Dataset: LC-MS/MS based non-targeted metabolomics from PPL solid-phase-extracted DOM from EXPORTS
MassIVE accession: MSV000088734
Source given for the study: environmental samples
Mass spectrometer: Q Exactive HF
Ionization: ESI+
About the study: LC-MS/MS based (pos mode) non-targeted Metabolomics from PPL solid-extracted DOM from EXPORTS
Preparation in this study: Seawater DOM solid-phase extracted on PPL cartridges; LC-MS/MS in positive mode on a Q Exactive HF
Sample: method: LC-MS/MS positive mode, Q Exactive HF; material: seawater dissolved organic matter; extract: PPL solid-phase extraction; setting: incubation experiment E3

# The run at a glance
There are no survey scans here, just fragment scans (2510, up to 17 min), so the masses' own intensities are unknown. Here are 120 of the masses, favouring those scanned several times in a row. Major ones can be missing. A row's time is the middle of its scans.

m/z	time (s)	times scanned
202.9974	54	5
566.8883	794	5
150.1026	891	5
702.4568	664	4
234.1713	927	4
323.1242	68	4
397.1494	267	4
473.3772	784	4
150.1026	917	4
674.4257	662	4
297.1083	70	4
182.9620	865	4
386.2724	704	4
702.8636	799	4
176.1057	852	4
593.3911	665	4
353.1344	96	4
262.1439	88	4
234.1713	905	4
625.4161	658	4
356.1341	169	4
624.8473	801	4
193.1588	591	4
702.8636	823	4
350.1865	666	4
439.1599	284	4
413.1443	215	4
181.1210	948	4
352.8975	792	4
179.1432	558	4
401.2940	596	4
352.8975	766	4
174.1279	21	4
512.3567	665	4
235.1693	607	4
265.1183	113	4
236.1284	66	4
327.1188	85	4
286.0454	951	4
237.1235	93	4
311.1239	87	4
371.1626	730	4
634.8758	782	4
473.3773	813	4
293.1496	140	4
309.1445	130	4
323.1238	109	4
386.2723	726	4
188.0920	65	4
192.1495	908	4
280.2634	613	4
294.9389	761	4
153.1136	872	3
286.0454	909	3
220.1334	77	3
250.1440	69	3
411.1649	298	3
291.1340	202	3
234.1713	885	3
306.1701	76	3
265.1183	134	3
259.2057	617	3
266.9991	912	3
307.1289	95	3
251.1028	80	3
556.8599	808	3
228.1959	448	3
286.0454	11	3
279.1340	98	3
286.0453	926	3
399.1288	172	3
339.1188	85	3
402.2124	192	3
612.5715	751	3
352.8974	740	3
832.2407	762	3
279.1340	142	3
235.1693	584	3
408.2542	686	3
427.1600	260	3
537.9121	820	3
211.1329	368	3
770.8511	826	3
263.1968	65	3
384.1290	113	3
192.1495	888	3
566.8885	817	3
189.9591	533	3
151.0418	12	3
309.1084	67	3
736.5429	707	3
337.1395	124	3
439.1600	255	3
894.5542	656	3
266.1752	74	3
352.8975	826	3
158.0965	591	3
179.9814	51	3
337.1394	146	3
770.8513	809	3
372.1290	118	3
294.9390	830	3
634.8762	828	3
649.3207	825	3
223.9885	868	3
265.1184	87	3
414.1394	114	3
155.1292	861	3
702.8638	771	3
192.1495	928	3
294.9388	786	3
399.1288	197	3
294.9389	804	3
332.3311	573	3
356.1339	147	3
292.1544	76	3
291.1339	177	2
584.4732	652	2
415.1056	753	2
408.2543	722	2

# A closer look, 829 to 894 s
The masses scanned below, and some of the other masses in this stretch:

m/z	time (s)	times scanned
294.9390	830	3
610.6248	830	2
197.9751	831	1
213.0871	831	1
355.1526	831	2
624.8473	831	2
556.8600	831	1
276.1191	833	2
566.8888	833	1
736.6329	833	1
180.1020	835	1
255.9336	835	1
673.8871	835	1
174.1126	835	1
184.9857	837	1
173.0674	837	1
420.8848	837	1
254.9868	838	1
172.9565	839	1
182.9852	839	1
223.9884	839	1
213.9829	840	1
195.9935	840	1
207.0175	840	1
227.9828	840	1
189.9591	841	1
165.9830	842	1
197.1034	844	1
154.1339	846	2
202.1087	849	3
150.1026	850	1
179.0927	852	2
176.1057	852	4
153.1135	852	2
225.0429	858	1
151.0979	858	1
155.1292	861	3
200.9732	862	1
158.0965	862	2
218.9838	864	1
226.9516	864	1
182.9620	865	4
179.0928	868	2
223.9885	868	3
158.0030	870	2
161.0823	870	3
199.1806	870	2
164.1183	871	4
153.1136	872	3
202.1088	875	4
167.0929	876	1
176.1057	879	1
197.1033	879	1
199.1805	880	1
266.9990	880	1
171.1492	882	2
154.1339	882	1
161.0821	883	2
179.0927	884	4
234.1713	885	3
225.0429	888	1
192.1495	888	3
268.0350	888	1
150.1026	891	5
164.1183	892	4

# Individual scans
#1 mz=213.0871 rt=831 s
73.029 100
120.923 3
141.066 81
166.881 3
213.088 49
Ion C9H13N2O4+, likely [M+H]+ of C9H12N2O4; structure open. Confidence 0.92.
Fragment ions: m/z 213.088 precursor; m/z 141.066 C6H9N2O2+ loss of C3H4O2; m/z 73.029 C3H5O2+

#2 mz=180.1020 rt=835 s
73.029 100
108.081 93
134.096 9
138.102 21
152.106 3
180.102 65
Composition C10H14NO2+; not identified further. Confidence 1.00.
Fragment ions: m/z 180.102 precursor; m/z 134.096 C9H12N+ loss of CH2O2; m/z 108.081 C7H10N+ loss of C3H4O2; m/z 73.029 C3H5O2+
Candidates for C10H13NO2 [M+H]+, with the chance of each: 3-hydroxy-N-(4-methylphenyl)propanamide, Cc1ccc(NC(=O)CCO)cc1 7%; 5-(3-hydroxypropionyl)-2,3-dihydro-1H-pyrrolizine, O=C(CCO)c1ccc2n1CCC2 3%; other 90%

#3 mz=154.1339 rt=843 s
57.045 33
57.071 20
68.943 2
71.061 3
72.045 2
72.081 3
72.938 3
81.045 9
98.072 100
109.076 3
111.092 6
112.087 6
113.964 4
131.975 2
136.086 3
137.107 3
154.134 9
Ion C8H16N3+, likely [M+H]+ of C8H15N3; structure open. Confidence 0.93.
Fragment ions: m/z 154.134 precursor; m/z 112.087 C5H10N3+ loss of C3H6; m/z 111.092 C6H11N2+ loss of C2H5N; m/z 98.072 C4H8N3+ loss of C4H8; m/z 81.045 C4H5N2+ loss of C4H11N; m/z 57.071 C4H9+ loss of C4H7N3; m/z 57.045 C2H5N2+ loss of C6H11N

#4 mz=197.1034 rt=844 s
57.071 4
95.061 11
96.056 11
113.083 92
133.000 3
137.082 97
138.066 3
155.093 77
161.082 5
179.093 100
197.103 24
Ion C8H13N4O2+, likely [M+H]+ of C8H12N4O2; structure open. Confidence 0.99.
Fragment ions: m/z 197.103 precursor; m/z 179.093 C8H11N4O+ loss of H2O; m/z 161.082 C8H9N4+ loss of 2 H2O; m/z 155.093 C6H11N4O+ loss of C2H2O; m/z 137.082 C6H9N4+ loss of C2H4O2; m/z 113.083 C4H9N4+ loss of C4H4O2; m/z 96.056 C4H6N3+; m/z 95.061 C5H7N2+; m/z 57.071 C4H9+

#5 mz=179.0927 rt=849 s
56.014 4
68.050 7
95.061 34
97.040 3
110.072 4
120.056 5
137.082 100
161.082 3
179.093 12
Composition C8H11N4O+; not identified further. Confidence 1.00.
Fragment ions: m/z 179.093 precursor; m/z 137.082 C6H9N4+ loss of C2H2O; m/z 120.056 C6H6N3+ loss of C2H5NO; m/z 95.061 C5H7N2+ loss of C3H4N2O; m/z 68.050 C4H6N+; m/z 56.014 C2H2NO+

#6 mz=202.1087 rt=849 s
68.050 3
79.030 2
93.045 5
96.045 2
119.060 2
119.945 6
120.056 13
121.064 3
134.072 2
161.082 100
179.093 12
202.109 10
Composition C10H12N5+; not identified further. Confidence 0.99.
Fragment ions: m/z 202.109 precursor; m/z 161.082 C8H9N4+ loss of C2H3N; m/z 120.056 C6H6N3+ loss of C4H6N2; m/z 93.045 C5H5N2+

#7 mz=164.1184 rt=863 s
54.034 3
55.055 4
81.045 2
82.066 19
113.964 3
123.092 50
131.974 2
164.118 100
Composition C9H14N3+; not identified further. Confidence 1.00.
Fragment ions: m/z 164.118 precursor; m/z 123.092 C7H11N2+ loss of C2H3N; m/z 82.066 C5H8N+ loss of C4H6N2; m/z 55.055 C4H7+; m/z 54.034 C3H4N+

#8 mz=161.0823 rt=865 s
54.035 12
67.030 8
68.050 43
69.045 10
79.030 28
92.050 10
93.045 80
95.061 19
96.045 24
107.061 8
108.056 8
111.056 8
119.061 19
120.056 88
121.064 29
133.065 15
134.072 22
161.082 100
Composition C8H9N4+; not identified further. Confidence 1.00.
Fragment ions: m/z 161.082 precursor; m/z 134.072 C7H8N3+ loss of HCN; m/z 121.064 C6H7N3+•; m/z 120.056 C6H6N3+ loss of C2H3N; m/z 119.061 C7H7N2+ loss of CH2N2; m/z 108.056 C5H6N3+ loss of C3H3N; m/z 107.061 C6H7N2+ loss of C2H2N2; m/z 95.061 C5H7N2+ loss of C3H2N2; m/z 93.045 C5H5N2+ loss of C3H4N2; m/z 92.050 C6H6N+ loss of C2H3N3; m/z 79.030 C4H3N2+ loss of C4H6N2; m/z 69.045 C3H5N2+ loss of C5H4N2; m/z 68.050 C4H6N+ loss of C4H3N3; m/z 67.030 C3H3N2+ loss of C5H6N2; m/z 54.035 C3H4N+

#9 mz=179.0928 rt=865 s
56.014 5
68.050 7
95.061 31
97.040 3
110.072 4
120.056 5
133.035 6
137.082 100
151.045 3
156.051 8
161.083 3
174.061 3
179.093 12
Composition C8H11N4O+; not identified further. Confidence 1.00.
Fragment ions: m/z 179.093 precursor; m/z 137.082 C6H9N4+ loss of C2H2O; m/z 120.056 C6H6N3+ loss of C2H5NO; m/z 95.061 C5H7N2+ loss of C3H4N2O; m/z 68.050 C4H6N+; m/z 56.014 C2H2NO+

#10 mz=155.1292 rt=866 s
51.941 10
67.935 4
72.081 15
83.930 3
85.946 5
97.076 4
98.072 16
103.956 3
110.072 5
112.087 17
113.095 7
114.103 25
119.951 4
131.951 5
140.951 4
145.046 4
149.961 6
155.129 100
Composition C7H15N4+; not identified further. Confidence 0.99.
Fragment ions: m/z 155.129 precursor; m/z 114.103 C5H12N3+ loss of C2H3N; m/z 112.087 C5H10N3+ loss of C2H5N; m/z 110.072 C5H8N3+ loss of C2H7N; m/z 98.072 C4H8N3+ loss of C3H7N; m/z 97.076 C5H9N2+ loss of C2H6N2; m/z 72.081 C4H10N+ loss of C3H5N3

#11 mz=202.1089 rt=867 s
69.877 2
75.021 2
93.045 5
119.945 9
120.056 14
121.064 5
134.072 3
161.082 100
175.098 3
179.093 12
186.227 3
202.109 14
Composition C10H12N5+; not identified further. Confidence 1.00.
Fragment ions: m/z 202.109 precursor; m/z 161.082 C8H9N4+ loss of C2H3N; m/z 120.056 C6H6N3+ loss of C4H6N2; m/z 93.045 C5H5N2+

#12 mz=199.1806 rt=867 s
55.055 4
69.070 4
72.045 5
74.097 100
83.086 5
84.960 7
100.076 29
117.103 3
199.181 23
Ion C11H23N2O+, likely [M+H]+ of C11H22N2O; structure open. Confidence 0.96. Likely class: Organic carbonic acids and derivatives.
Fragment ions: m/z 199.181 precursor; m/z 100.076 C5H10NO+ loss of C6H13N; m/z 83.086 C6H11+; m/z 74.097 C4H12N+; m/z 72.045 C3H6NO+; m/z 69.070 C5H9+; m/z 55.055 C4H7+
Candidates for C11H22N2O [M+H]+, with the chance of each: 3-cyclohexyl-1,1-diethylurea, CCN(CC)C(=O)NC1CCCCC1 20%; other 80%

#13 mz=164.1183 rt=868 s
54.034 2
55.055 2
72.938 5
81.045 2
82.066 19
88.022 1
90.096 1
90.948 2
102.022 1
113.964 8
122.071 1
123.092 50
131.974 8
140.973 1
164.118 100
Composition C9H14N3+; not identified further. Confidence 1.00.
Fragment ions: m/z 164.118 precursor; m/z 123.092 C7H11N2+ loss of C2H3N; m/z 82.066 C5H8N+ loss of C4H6N2; m/z 81.045 C4H5N2+ loss of C5H9N; m/z 55.055 C4H7+; m/z 54.034 C3H4N+

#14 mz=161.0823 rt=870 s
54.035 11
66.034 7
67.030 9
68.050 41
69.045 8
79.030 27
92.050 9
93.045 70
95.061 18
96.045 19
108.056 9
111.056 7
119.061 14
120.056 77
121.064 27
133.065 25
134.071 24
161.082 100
Composition C8H9N4+; not identified further. Confidence 1.00.
Fragment ions: m/z 161.082 precursor; m/z 134.071 C7H8N3+ loss of HCN; m/z 121.064 C6H7N3+•; m/z 120.056 C6H6N3+ loss of C2H3N; m/z 119.061 C7H7N2+ loss of CH2N2; m/z 108.056 C5H6N3+ loss of C3H3N; m/z 95.061 C5H7N2+ loss of C3H2N2; m/z 93.045 C5H5N2+ loss of C3H4N2; m/z 92.050 C6H6N+ loss of C2H3N3; m/z 79.030 C4H3N2+ loss of C4H6N2; m/z 69.045 C3H5N2+ loss of C5H4N2; m/z 68.050 C4H6N+ loss of C4H3N3; m/z 67.030 C3H3N2+ loss of C5H6N2; m/z 66.034 C4H4N+ loss of C4H5N3; m/z 54.035 C3H4N+

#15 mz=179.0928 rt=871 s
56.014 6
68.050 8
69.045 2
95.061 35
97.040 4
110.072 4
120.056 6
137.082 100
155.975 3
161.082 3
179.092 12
Composition C8H11N4O+; not identified further. Confidence 1.00.
Fragment ions: m/z 179.092 precursor; m/z 137.082 C6H9N4+ loss of C2H2O; m/z 120.056 C6H6N3+ loss of C2H5NO; m/z 110.072 C5H8N3+ loss of C3H3NO; m/z 95.061 C5H7N2+ loss of C3H4N2O; m/z 68.050 C4H6N+; m/z 56.014 C2H2NO+

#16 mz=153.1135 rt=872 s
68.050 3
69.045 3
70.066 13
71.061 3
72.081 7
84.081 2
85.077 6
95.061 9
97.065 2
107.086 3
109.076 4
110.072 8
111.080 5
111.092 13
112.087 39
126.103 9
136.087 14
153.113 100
Composition C7H13N4+; not identified further. Confidence 1.00.
Fragment ions: m/z 153.113 precursor; m/z 136.087 C7H10N3+ loss of NH3; m/z 126.103 C6H12N3+ loss of HCN; m/z 112.087 C5H10N3+ loss of C2H3N; m/z 111.092 C6H11N2+ loss of CH2N2; m/z 110.072 C5H8N3+ loss of C2H5N; m/z 109.076 C6H9N2+ loss of CH4N2; m/z 95.061 C5H7N2+ loss of C2H6N2; m/z 85.077 C4H9N2+ loss of C3H4N2; m/z 84.081 C5H10N+ loss of C2H3N3; m/z 72.081 C4H10N+ loss of C3H3N3; m/z 71.061 C3H7N2+ loss of C4H6N2; m/z 70.066 C4H8N+ loss of C3H5N3; m/z 69.045 C3H5N2+ loss of C4H8N2; m/z 68.050 C4H6N+ loss of C3H7N3

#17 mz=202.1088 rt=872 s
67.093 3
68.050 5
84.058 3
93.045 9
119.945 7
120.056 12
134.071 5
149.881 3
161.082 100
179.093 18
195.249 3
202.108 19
Composition C10H12N5+; not identified further. Confidence 1.00.
Fragment ions: m/z 202.108 precursor; m/z 161.082 C8H9N4+ loss of C2H3N; m/z 134.071 C7H8N3+ loss of C3H4N2; m/z 120.056 C6H6N3+ loss of C4H6N2; m/z 93.045 C5H5N2+; m/z 68.050 C4H6N+

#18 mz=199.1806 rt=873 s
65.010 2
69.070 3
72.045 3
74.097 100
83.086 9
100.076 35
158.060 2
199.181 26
Ion C11H23N2O+, likely [M+H]+ of C11H22N2O; structure open. Confidence 0.96.
Fragment ions: m/z 199.181 precursor; m/z 100.076 C5H10NO+ loss of C6H13N; m/z 83.086 C6H11+; m/z 74.097 C4H12N+
Candidates for C11H22N2O [M+H]+, with the chance of each: 3-cyclohexyl-1,1-diethylurea, CCN(CC)C(=O)NC1CCCCC1 20%; other 80%

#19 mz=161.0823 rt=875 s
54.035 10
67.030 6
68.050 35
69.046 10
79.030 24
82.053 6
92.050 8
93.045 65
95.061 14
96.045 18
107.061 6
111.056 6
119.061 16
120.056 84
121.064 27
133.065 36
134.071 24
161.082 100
Composition C8H9N4+; not identified further. Confidence 1.00.
Fragment ions: m/z 161.082 precursor; m/z 134.071 C7H8N3+ loss of HCN; m/z 121.064 C6H7N3+•; m/z 120.056 C6H6N3+ loss of C2H3N; m/z 119.061 C7H7N2+ loss of CH2N2; m/z 107.061 C6H7N2+ loss of C2H2N2; m/z 95.061 C5H7N2+ loss of C3H2N2; m/z 93.045 C5H5N2+ loss of C3H4N2; m/z 92.050 C6H6N+ loss of C2H3N3; m/z 79.030 C4H3N2+ loss of C4H6N2; m/z 69.046 C3H5N2+ loss of C5H4N2; m/z 68.050 C4H6N+ loss of C4H3N3; m/z 67.030 C3H3N2+ loss of C5H6N2; m/z 54.035 C3H4N+

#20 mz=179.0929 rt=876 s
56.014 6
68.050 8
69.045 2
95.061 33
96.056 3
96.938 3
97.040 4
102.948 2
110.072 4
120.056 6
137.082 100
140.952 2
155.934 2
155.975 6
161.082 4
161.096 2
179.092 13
Composition C8H11N4O+; not identified further. Confidence 1.00.
Fragment ions: m/z 179.092 precursor; m/z 161.082 C8H9N4+ loss of H2O; m/z 137.082 C6H9N4+ loss of C2H2O; m/z 120.056 C6H6N3+ loss of C2H5NO; m/z 110.072 C5H8N3+ loss of C3H3NO; m/z 97.040 C4H5N2O+ loss of C4H6N2; m/z 95.061 C5H7N2+ loss of C3H4N2O; m/z 68.050 C4H6N+; m/z 56.014 C2H2NO+

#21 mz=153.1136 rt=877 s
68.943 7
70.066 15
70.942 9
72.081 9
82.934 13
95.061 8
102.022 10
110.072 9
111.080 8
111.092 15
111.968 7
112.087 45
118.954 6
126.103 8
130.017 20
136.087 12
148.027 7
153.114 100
Composition C7H13N4+; not identified further. Confidence 0.94.
Fragment ions: m/z 153.114 precursor; m/z 136.087 C7H10N3+ loss of NH3; m/z 126.103 C6H12N3+ loss of HCN; m/z 112.087 C5H10N3+ loss of C2H3N; m/z 111.092 C6H11N2+ loss of CH2N2; m/z 110.072 C5H8N3+ loss of C2H5N; m/z 95.061 C5H7N2+ loss of C2H6N2; m/z 72.081 C4H10N+ loss of C3H3N3; m/z 70.066 C4H8N+ loss of C3H5N3

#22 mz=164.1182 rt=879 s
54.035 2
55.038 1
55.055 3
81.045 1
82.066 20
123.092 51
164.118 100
Composition C9H14N3+; not identified further. Confidence 1.00.
Fragment ions: m/z 164.118 precursor; m/z 123.092 C7H11N2+ loss of C2H3N; m/z 82.066 C5H8N+ loss of C4H6N2; m/z 55.055 C4H7+

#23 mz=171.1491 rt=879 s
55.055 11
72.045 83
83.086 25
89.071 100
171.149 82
Ion C9H19N2O+, likely [M+H]+ of C9H18N2O; structure open. Confidence 0.91.
Fragment ions: m/z 171.149 precursor; m/z 89.071 C3H9N2O+ loss of C6H10; m/z 83.086 C6H11+ loss of C3H8N2O; m/z 72.045 C3H6NO+ loss of C6H13N; m/z 55.055 C4H7+
Candidates for C9H18N2O [M+H]+, with the chance of each: 3-Cyclohexyl-1,1-dimethylurea, CN(C)C(=O)NC1CCCCC1 14%; other 86%

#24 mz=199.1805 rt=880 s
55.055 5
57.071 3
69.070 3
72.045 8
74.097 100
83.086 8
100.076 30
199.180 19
Ion C11H23N2O+, likely [M+H]+ of C11H22N2O; structure open. Confidence 0.96. Likely class: Organic carbonic acids and derivatives.
Fragment ions: m/z 199.180 precursor; m/z 100.076 C5H10NO+ loss of C6H13N; m/z 83.086 C6H11+; m/z 74.097 C4H12N+; m/z 72.045 C3H6NO+; m/z 55.055 C4H7+
Candidates for C11H22N2O [M+H]+, with the chance of each: 3-cyclohexyl-1,1-diethylurea, CCN(CC)C(=O)NC1CCCCC1 20%; other 80%

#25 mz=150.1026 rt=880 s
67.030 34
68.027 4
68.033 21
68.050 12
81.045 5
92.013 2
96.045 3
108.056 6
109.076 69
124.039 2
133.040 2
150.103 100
Composition C8H12N3+; not identified further. Confidence 0.98.
Fragment ions: m/z 150.103 precursor; m/z 109.076 C6H9N2+ loss of C2H3N; m/z 108.056 C5H6N3+ loss of C3H6; m/z 81.045 C4H5N2+ loss of C4H7N; m/z 68.050 C4H6N+ loss of C4H6N2; m/z 67.030 C3H3N2+ loss of C5H9N

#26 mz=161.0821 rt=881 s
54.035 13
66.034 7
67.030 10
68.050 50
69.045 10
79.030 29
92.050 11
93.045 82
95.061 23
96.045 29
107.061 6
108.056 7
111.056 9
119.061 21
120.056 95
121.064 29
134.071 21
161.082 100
Composition C8H9N4+; not identified further. Confidence 1.00.
Fragment ions: m/z 161.082 precursor; m/z 134.071 C7H8N3+ loss of HCN; m/z 121.064 C6H7N3+•; m/z 120.056 C6H6N3+ loss of C2H3N; m/z 119.061 C7H7N2+ loss of CH2N2; m/z 108.056 C5H6N3+ loss of C3H3N; m/z 107.061 C6H7N2+ loss of C2H2N2; m/z 95.061 C5H7N2+ loss of C3H2N2; m/z 93.045 C5H5N2+ loss of C3H4N2; m/z 92.050 C6H6N+ loss of C2H3N3; m/z 79.030 C4H3N2+ loss of C4H6N2; m/z 69.045 C3H5N2+ loss of C5H4N2; m/z 68.050 C4H6N+ loss of C4H3N3; m/z 67.030 C3H3N2+ loss of C5H6N2; m/z 66.034 C4H4N+ loss of C4H5N3; m/z 54.035 C3H4N+

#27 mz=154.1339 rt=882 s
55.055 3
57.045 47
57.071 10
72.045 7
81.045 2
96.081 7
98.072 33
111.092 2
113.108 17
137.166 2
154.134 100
Composition C8H16N3+; not identified further. Confidence 1.00.
Fragment ions: m/z 154.134 precursor; m/z 113.108 C6H13N2+ loss of C2H3N; m/z 111.092 C6H11N2+ loss of C2H5N; m/z 98.072 C4H8N3+ loss of C4H8; m/z 96.081 C6H10N+ loss of C2H6N2; m/z 81.045 C4H5N2+ loss of C4H11N; m/z 57.071 C4H9+ loss of C4H7N3; m/z 57.045 C2H5N2+ loss of C6H11N; m/z 55.055 C4H7+ loss of C4H9N3

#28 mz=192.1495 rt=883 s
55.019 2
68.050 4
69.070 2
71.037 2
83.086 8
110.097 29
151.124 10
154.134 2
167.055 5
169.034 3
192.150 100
Tentative composition C11H18N3+. Confidence 0.57.
Fragment ions: m/z 192.150 precursor; m/z 154.134 C8H16N3+ loss of C3H2; m/z 151.124 C9H15N2+ loss of C2H3N; m/z 110.097 C7H12N+ loss of C4H6N2; m/z 83.086 C6H11+; m/z 69.070 C5H9+; m/z 68.050 C4H6N+
Candidates for C11H17N3 [M+H]+, with the chance of each: 2-cyclohexyl-4,6-dimethyl-1,3,5-triazine, Cc1nc(C)nc(C2CCCCC2)n1 14%; other 86%

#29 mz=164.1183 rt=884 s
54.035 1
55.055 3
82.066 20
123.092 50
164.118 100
Composition C9H14N3+; not identified further. Confidence 1.00.
Fragment ions: m/z 164.118 precursor; m/z 123.092 C7H11N2+ loss of C2H3N; m/z 82.066 C5H8N+ loss of C4H6N2; m/z 55.055 C4H7+

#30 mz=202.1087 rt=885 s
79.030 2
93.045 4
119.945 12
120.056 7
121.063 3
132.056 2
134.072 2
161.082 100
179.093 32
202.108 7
Composition C10H12N5+; not identified further. Confidence 0.99.
Fragment ions: m/z 202.108 precursor; m/z 161.082 C8H9N4+ loss of C2H3N; m/z 120.056 C6H6N3+ loss of C4H6N2

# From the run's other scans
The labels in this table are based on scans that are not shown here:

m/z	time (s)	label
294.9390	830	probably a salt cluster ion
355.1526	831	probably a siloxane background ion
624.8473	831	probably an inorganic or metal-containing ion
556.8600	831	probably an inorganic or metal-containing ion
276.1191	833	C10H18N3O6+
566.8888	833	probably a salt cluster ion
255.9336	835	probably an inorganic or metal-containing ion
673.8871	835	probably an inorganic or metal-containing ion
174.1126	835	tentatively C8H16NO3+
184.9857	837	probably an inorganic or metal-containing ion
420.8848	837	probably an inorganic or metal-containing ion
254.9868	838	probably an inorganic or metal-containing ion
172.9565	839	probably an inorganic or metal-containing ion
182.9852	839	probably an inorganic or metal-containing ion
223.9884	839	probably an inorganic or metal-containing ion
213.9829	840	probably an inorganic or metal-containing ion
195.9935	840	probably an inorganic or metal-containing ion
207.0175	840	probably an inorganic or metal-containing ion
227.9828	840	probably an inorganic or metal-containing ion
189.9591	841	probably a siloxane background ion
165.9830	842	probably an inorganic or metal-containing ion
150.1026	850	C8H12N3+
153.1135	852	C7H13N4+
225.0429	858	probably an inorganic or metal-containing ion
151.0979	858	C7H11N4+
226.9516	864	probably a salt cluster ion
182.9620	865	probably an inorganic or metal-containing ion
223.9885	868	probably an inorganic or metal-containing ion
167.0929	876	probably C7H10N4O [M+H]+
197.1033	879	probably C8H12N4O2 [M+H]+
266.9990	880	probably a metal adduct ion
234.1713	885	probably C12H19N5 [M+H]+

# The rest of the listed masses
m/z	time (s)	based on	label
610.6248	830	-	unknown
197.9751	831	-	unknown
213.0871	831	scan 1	probably C9H12N2O4 [M+H]+
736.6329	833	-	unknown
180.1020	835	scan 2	C10H14NO2+
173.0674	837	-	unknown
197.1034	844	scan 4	probably C8H12N4O2 [M+H]+
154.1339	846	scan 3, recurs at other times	probably C8H15N3 [M+H]+ (perhaps background, or a peak's tail)
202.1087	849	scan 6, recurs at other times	C10H12N5+ (perhaps background, or a peak's tail)
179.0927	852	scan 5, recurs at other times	C8H11N4O+ (perhaps background, or a peak's tail)
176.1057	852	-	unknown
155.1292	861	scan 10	C7H15N4+
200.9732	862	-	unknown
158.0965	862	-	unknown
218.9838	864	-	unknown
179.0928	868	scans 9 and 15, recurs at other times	C8H11N4O+ (perhaps background, or a peak's tail)
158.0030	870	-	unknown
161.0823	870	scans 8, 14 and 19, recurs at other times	C8H9N4+ (perhaps background, or a peak's tail)
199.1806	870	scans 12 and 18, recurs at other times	probably C11H22N2O [M+H]+ (perhaps background, or a peak's tail)
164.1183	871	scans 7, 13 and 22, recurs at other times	C9H14N3+ (perhaps background, or a peak's tail)
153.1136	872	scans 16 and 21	C7H13N4+
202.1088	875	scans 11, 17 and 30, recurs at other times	C10H12N5+ (perhaps background, or a peak's tail)
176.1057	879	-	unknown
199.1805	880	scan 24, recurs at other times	probably C11H22N2O [M+H]+ (perhaps background, or a peak's tail)
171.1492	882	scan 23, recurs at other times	probably C9H18N2O [M+H]+ (perhaps background, or a peak's tail)
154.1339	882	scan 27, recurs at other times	C8H16N3+ (perhaps background, or a peak's tail)
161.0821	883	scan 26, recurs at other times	C8H9N4+ (perhaps background, or a peak's tail)
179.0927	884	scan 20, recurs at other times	C8H11N4O+ (perhaps background, or a peak's tail)
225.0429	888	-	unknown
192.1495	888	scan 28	tentatively C11H18N3+
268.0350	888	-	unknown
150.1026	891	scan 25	C8H12N3+
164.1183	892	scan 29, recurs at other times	C9H14N3+ (perhaps background, or a peak's tail)